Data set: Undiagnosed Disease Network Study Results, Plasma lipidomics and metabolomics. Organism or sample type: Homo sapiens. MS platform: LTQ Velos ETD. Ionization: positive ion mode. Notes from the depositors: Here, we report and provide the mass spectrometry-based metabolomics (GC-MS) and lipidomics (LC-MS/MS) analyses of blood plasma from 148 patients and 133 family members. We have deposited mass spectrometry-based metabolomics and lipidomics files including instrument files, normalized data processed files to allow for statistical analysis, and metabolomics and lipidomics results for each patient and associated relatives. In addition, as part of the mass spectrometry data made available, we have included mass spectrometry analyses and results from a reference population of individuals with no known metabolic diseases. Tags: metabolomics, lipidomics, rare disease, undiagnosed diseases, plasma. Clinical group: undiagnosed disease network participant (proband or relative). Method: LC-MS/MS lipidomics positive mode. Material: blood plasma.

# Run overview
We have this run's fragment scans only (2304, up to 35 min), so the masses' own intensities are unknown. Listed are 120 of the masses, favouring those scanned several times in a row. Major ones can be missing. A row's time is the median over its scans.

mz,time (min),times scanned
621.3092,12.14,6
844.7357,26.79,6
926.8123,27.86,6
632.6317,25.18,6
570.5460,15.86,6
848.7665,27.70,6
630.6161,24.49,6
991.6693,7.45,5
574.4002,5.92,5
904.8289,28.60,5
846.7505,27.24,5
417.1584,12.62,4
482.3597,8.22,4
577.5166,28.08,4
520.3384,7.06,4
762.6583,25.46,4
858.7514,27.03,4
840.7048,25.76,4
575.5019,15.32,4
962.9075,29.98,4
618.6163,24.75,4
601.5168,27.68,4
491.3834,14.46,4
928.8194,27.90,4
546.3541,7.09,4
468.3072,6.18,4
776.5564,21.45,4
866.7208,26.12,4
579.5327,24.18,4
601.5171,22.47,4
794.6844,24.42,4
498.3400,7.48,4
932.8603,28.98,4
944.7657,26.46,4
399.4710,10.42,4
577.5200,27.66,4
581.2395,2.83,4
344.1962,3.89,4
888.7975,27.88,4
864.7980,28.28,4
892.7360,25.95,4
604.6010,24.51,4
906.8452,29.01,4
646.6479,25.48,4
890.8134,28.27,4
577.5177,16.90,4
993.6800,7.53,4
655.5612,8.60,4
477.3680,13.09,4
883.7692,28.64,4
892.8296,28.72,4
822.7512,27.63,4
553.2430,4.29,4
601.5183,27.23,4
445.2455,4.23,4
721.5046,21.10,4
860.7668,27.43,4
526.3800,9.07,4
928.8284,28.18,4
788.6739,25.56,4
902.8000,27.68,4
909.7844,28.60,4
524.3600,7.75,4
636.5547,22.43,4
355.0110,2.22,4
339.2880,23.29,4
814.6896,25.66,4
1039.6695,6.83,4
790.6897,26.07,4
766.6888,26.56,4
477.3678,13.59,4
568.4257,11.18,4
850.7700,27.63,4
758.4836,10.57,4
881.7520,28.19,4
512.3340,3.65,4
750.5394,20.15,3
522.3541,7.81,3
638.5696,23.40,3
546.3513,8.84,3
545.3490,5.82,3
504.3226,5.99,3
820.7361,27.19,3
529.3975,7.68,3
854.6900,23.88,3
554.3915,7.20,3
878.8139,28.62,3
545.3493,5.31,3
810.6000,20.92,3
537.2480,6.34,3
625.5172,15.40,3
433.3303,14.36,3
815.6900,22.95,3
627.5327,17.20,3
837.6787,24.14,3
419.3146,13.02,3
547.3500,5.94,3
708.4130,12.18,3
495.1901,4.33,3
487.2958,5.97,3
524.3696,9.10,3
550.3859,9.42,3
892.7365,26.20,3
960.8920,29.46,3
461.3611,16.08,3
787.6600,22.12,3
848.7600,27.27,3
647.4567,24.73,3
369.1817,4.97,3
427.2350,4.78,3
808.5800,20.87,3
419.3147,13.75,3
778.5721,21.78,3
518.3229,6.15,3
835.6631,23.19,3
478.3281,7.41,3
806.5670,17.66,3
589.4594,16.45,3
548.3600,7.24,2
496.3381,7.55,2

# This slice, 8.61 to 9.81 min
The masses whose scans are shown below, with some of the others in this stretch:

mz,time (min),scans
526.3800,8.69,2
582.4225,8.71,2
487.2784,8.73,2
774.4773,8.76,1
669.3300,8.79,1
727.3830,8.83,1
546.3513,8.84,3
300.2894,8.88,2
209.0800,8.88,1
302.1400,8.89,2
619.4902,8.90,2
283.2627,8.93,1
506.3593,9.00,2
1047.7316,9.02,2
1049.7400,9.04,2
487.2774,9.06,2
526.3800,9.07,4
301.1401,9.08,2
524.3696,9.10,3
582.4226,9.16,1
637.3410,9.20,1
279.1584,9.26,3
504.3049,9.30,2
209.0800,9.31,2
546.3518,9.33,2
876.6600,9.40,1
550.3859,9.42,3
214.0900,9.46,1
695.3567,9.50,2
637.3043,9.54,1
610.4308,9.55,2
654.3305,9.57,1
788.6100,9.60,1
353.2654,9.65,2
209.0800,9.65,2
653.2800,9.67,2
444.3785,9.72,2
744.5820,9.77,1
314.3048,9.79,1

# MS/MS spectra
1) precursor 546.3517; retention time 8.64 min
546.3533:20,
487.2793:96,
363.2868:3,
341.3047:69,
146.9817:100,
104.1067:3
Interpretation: Probably LPC 18:0, C26H54NO7P, as [M+Na]+. (p = 0.74).
Fragment ions: m/z 146.9817 C2H5NaO4P+; m/z 341.3047 C21H41O3+; m/z 487.2793 C23H45NaO7P+ loss of C3H9N; m/z 546.3533 precursor

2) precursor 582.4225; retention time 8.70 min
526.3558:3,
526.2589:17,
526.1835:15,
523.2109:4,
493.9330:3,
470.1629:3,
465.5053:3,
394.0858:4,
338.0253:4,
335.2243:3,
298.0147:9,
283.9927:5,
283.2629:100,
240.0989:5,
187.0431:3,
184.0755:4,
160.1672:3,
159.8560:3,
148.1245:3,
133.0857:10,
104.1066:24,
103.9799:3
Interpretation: Low-mass fragments fit 133.0857 C6H13O3+, 104.1066 C5H14NO+. Possible markers: 104.1066 (choline).

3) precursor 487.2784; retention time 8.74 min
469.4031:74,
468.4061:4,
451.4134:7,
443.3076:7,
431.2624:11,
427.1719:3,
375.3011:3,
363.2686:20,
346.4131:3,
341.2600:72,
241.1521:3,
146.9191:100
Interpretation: Tentative composition C23H45NaO7P+. This scan alone may not settle the call. Much of the strong signal is not assigned to this ion.

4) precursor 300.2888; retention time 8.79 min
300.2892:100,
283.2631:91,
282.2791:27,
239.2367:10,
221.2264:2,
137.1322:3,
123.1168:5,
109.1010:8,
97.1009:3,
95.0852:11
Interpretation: [M+H]+ of C18H37NO2; probably Palmitoylethanolamide, CCCCCCCCCCCCCCCC(=O)NCCO or a near isomer. (p = 0.75). Likely class: Organonitrogen compounds.
Fragment ions: m/z 95.0852 C7H11+; m/z 109.1010 C8H13+; m/z 123.1168 C9H15+; m/z 239.2367 C16H31O+ loss of C2H7NO; m/z 282.2791 C18H36NO+ loss of H2O; m/z 283.2631 C18H35O2+ loss of NH3; m/z 300.2892 precursor

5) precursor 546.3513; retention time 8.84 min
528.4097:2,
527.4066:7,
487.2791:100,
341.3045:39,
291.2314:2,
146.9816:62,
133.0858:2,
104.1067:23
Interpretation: A weak lead: LPC 18:0, C26H54NO7P, [M+Na]+. (p = 0.52).
Fragment ions: m/z 104.1067 C5H14NO+; m/z 146.9816 C2H5NaO4P+; m/z 341.3045 C21H41O3+; m/z 487.2791 C23H45NaO7P+ loss of C3H9N

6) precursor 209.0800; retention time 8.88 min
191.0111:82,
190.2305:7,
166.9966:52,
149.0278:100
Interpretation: Composition C11H13O4+; not identified further. This scan alone may not settle the call. Much of the strong signal is not assigned to this ion.

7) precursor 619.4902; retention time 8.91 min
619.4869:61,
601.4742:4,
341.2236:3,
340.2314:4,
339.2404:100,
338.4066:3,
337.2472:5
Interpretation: Tentative composition C36H68NaO6+. This scan alone may not settle the call. Much of the strong signal is not assigned to this ion.

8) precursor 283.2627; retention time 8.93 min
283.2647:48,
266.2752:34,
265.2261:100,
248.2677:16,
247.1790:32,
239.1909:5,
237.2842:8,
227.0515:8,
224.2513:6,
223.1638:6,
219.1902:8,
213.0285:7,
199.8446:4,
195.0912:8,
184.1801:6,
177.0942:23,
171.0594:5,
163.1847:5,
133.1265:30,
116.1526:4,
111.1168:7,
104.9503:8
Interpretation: Comes out with scan 4, and together they fit one molecule, C18H37NO2, as [M+H]+ there and [M+H-NH3]+ here. So this ion is probably C18H35O2+.

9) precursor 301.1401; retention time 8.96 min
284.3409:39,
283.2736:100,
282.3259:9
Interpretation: Tentative composition C16H22NaO4+. Much of the strong signal is not assigned to this ion.

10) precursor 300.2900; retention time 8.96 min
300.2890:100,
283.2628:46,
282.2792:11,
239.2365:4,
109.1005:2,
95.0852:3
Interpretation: [M+H]+ of C18H37NO2; probably Palmitoylethanolamide, CCCCCCCCCCCCCCCC(=O)NCCO or a near isomer. (p = 0.74). Likely class: Organonitrogen compounds.
Fragment ions: m/z 95.0852 C7H11+; m/z 109.1005 C8H13+; m/z 239.2365 C16H31O+ loss of C2H7NO; m/z 282.2792 C18H36NO+ loss of H2O; m/z 283.2628 C18H35O2+ loss of NH3; m/z 300.2890 precursor

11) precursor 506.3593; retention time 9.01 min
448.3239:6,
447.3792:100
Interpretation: Composition C26H53NO6P+; not identified further. This scan alone may not settle the call.

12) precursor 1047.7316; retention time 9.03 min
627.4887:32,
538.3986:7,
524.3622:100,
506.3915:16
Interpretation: Composition C52H109N2O14P2+; not identified further. This scan alone may not settle the call. Much of the strong signal is not assigned to this ion.

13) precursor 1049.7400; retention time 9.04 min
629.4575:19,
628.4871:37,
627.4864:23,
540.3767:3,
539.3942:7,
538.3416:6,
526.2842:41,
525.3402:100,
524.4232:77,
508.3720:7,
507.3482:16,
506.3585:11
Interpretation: Composition C52H109N2O14P2+; not identified further. What was isolated is the M+2 isotope of that ion.

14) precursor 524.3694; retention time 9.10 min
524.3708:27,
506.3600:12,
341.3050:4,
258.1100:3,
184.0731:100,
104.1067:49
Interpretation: Fragments are those of a lysophosphatidylcholine. Mass fits LPC 18:0, C26H54NO7P, as [M+H]+. The spectrum gives chain length, not branching or attachment site.
Fragment ions: m/z 104.1067 C5H14NO+; m/z 184.0731 C5H15NO4P+; m/z 506.3600 C26H53NO6P+ loss of H2O; m/z 524.3708 precursor

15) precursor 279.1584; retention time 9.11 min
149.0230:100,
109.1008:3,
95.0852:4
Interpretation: [M+H]+ of C16H22O4; a weak lead is Dibutyl phthalate, CCCCOC(=O)c1ccccc1C(=O)OCCCC or something close to it. (p = 0.52). Likely class: Benzene and substituted derivatives.
Fragment ions: m/z 95.0852 C7H11+; m/z 149.0230 C8H5O3+

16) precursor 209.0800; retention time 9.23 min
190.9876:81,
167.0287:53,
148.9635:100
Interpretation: Tentative composition C11H13O4+. This scan alone may not settle the call. Much of the strong signal is not assigned to this ion.

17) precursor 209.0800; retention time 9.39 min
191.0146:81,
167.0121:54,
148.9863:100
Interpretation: Tentative composition C11H13O4+. This scan alone may not settle the call. Much of the strong signal is not assigned to this ion.

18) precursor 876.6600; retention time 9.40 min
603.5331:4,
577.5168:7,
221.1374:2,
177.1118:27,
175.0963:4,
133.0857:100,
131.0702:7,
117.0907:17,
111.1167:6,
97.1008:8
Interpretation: Likely formula C44H90O15 ([M+NH4]+, ion C44H94NO15+). (p = 0.83). Likely class: Organooxygen compounds.
Possible structures for C44H90O15 [M+NH4]+ (probability): CCCCCCCCCCCCCCCCOCCOCCOCCOCCOCCOCCOCCOCCOCCOCCOCCOCCOCCOCCO: 48%; not listed: 52%
Fragment ions: m/z 97.1008 C7H13+; m/z 111.1167 C8H15+; m/z 117.0907 C6H13O2+; m/z 131.0702 C6H11O3+; m/z 133.0857 C6H13O3+; m/z 175.0963 C8H15O4+; m/z 177.1118 C8H17O4+

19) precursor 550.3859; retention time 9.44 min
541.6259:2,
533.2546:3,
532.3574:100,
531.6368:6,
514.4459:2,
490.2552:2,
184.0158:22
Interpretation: Composition C28H57NO7P+; not identified further. This scan alone may not settle the call.

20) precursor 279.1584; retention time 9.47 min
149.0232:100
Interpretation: Likely formula C16H22O4 ([M+H]+, ion C16H23O4+). (p = 0.77). Likely class: Benzene and substituted derivatives.
Possible structures for C16H22O4 [M+H]+ (probability): Dibutyl phthalate, CCCCOC(=O)c1ccccc1C(=O)OCCCC: 27%; Diisobutyl phthalate, CC(C)COC(=O)c1ccccc1C(=O)OCC(C)C: 7%; Octyl hydrogen phthalate, CCCCCCCCOC(=O)c1ccccc1C(=O)O: 6%; not listed: 60%
Fragment ions: m/z 149.0232 C8H5O3+

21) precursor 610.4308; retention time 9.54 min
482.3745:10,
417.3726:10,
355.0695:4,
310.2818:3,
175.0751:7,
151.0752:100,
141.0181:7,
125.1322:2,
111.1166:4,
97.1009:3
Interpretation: Likely formula C34H56O8 ([M+NH4]+, ion C34H60NO8+). (p = 0.98). Likely class: Prenol lipids.
Possible structures for C34H56O8 [M+NH4]+ (probability): Cc1c(OC2OC(C(=O)O)C(O)C(O)C2O)cc2c(c1C)OC(C)(CCCC(C)CCCC(C)CCCC(C)C)CC2 (in silico): 18%; Cc1cc(OC2OC(C(=O)O)C(O)C(O)C2O)c(C)c2c1OC(C)(CCCC(C)CCCC(C)CCCC(C)C)CC2 (in silico): 3%; not listed: 79%
Fragment ions: m/z 141.0181 C6H5O4+; m/z 151.0752 C9H11O2+; m/z 175.0751 C11H11O2+; m/z 417.3726 C28H49O2+; m/z 482.3745 C32H50O3+•

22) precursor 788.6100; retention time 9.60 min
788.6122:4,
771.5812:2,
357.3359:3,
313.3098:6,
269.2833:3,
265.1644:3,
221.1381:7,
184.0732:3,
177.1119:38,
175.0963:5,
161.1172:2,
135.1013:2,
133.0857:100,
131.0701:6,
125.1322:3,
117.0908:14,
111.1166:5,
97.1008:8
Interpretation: [M+NH4]+ of C40H82O13; a weak lead is CCCCCCCCCCCCCCCCOCCOCCOCCOCCOCCOCCOCCOCCOCCOCCOCCOCCO or something close to it. (p = 0.58). Likely class: Organooxygen compounds.
Fragment ions: m/z 97.1008 C7H13+; m/z 111.1166 C8H15+; m/z 117.0908 C6H13O2+; m/z 131.0701 C6H11O3+; m/z 133.0857 C6H13O3+; m/z 175.0963 C8H15O4+; m/z 177.1119 C8H17O4+; m/z 221.1381 C10H21O5+; m/z 313.3098 C20H41O2+; m/z 788.6122 precursor

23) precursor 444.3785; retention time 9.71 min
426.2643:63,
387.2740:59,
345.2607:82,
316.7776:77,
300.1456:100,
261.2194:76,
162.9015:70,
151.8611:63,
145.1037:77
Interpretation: Likely siloxane background ion. This scan alone may not settle the call. (p = 0.93)

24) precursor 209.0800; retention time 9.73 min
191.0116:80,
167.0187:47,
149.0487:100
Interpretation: Tentative composition C11H13O4+. This scan alone may not settle the call. Much of the strong signal is not assigned to this ion.

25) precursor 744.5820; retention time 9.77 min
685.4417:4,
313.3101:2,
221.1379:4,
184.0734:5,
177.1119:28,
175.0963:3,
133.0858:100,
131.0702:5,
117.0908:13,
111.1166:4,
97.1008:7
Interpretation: [M+NH4]+ of C38H78O12; a weak lead is CCCCCCCCCCCCCCCCOCCOCCOCCOCCOCCOCCOCCOCCOCCOCCOCCO or something close to it. (p = 0.62). Likely class: Organooxygen compounds.
Fragment ions: m/z 97.1008 C7H13+; m/z 111.1166 C8H15+; m/z 117.0908 C6H13O2+; m/z 131.0702 C6H11O3+; m/z 133.0858 C6H13O3+; m/z 177.1119 C8H17O4+

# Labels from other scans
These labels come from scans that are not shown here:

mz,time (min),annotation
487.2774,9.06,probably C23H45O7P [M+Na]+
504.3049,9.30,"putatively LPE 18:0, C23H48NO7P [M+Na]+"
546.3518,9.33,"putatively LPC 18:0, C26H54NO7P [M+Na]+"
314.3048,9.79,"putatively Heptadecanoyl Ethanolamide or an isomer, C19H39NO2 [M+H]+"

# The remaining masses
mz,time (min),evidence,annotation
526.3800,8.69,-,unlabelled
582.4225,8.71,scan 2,unlabelled
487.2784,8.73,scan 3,tentatively C23H45NaO7P+ (the spectrum may be mixed)
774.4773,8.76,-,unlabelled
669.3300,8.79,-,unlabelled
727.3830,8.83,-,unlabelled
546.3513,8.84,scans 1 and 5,"likely LPC 18:0, C26H54NO7P [M+Na]+"
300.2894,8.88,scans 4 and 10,"likely Palmitoylethanolamide or an isomer, C18H37NO2 [M+H]+"
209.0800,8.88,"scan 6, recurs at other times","probably C11H13O4+ (the spectrum may be mixed) (perhaps background, or a peak's tail)"
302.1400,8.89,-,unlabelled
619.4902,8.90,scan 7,tentatively C36H68NaO6+ (the spectrum may be mixed)
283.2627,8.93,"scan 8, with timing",probably [M+H-NH3]+ of the molecule that gives 300.2894 (likely Palmitoylethanolamide or an isomer)
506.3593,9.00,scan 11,probably C26H53NO6P+
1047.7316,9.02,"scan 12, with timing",probably [2M+H]+ of the molecule that gives 524.3696 (LPC 18:0)
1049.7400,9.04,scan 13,perhaps an isotope peak of C52H109N2O14P2+
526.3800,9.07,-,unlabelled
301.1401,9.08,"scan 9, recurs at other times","tentatively C16H22NaO4+ (the spectrum may be mixed) (perhaps background, or a peak's tail)"
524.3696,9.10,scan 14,"LPC 18:0, C26H54NO7P [M+H]+"
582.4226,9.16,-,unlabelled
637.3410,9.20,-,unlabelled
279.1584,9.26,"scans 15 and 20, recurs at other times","tentatively Dibutyl phthalate or an isomer, C16H22O4 [M+H]+, usually a lab contaminant (perhaps background, or a peak's tail)"
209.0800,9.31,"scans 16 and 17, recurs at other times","tentatively C11H13O4+ (the spectrum may be mixed) (perhaps background, or a peak's tail)"
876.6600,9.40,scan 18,probably C44H90O15 [M+NH4]+
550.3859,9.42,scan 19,probably C28H57NO7P+
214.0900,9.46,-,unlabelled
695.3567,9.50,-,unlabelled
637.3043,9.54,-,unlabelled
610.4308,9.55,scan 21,probably C34H56O8 [M+NH4]+
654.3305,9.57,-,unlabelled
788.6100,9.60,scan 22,"tentatively CCCCCCCCCCCCCCCCOCCOCCOCCOCCOCCOCCOCCOCCOCCOCCOCCOCCO or an isomer, C40H82O13 [M+NH4]+, usually a lab contaminant"
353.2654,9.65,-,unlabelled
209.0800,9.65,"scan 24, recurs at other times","tentatively C11H13O4+ (the spectrum may be mixed) (perhaps background, or a peak's tail)"
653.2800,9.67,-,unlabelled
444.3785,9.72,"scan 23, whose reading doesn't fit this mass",unlabelled
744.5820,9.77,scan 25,"tentatively CCCCCCCCCCCCCCCCOCCOCCOCCOCCOCCOCCOCCOCCOCCOCCOCCO or an isomer, C38H78O12 [M+NH4]+, usually a lab contaminant"

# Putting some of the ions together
- At 8.88 min, 2 masses probably come from one molecule, likely Palmitoylethanolamide or an isomer (C18H37NO2): 300.2894 [M+H]+ and 283.2627 [M+H-NH3]+.
- At 9.10 min, 2 masses probably come from one molecule, LPC 18:0 (C26H54NO7P): 524.3696 [M+H]+ and 1047.7316 [2M+H]+.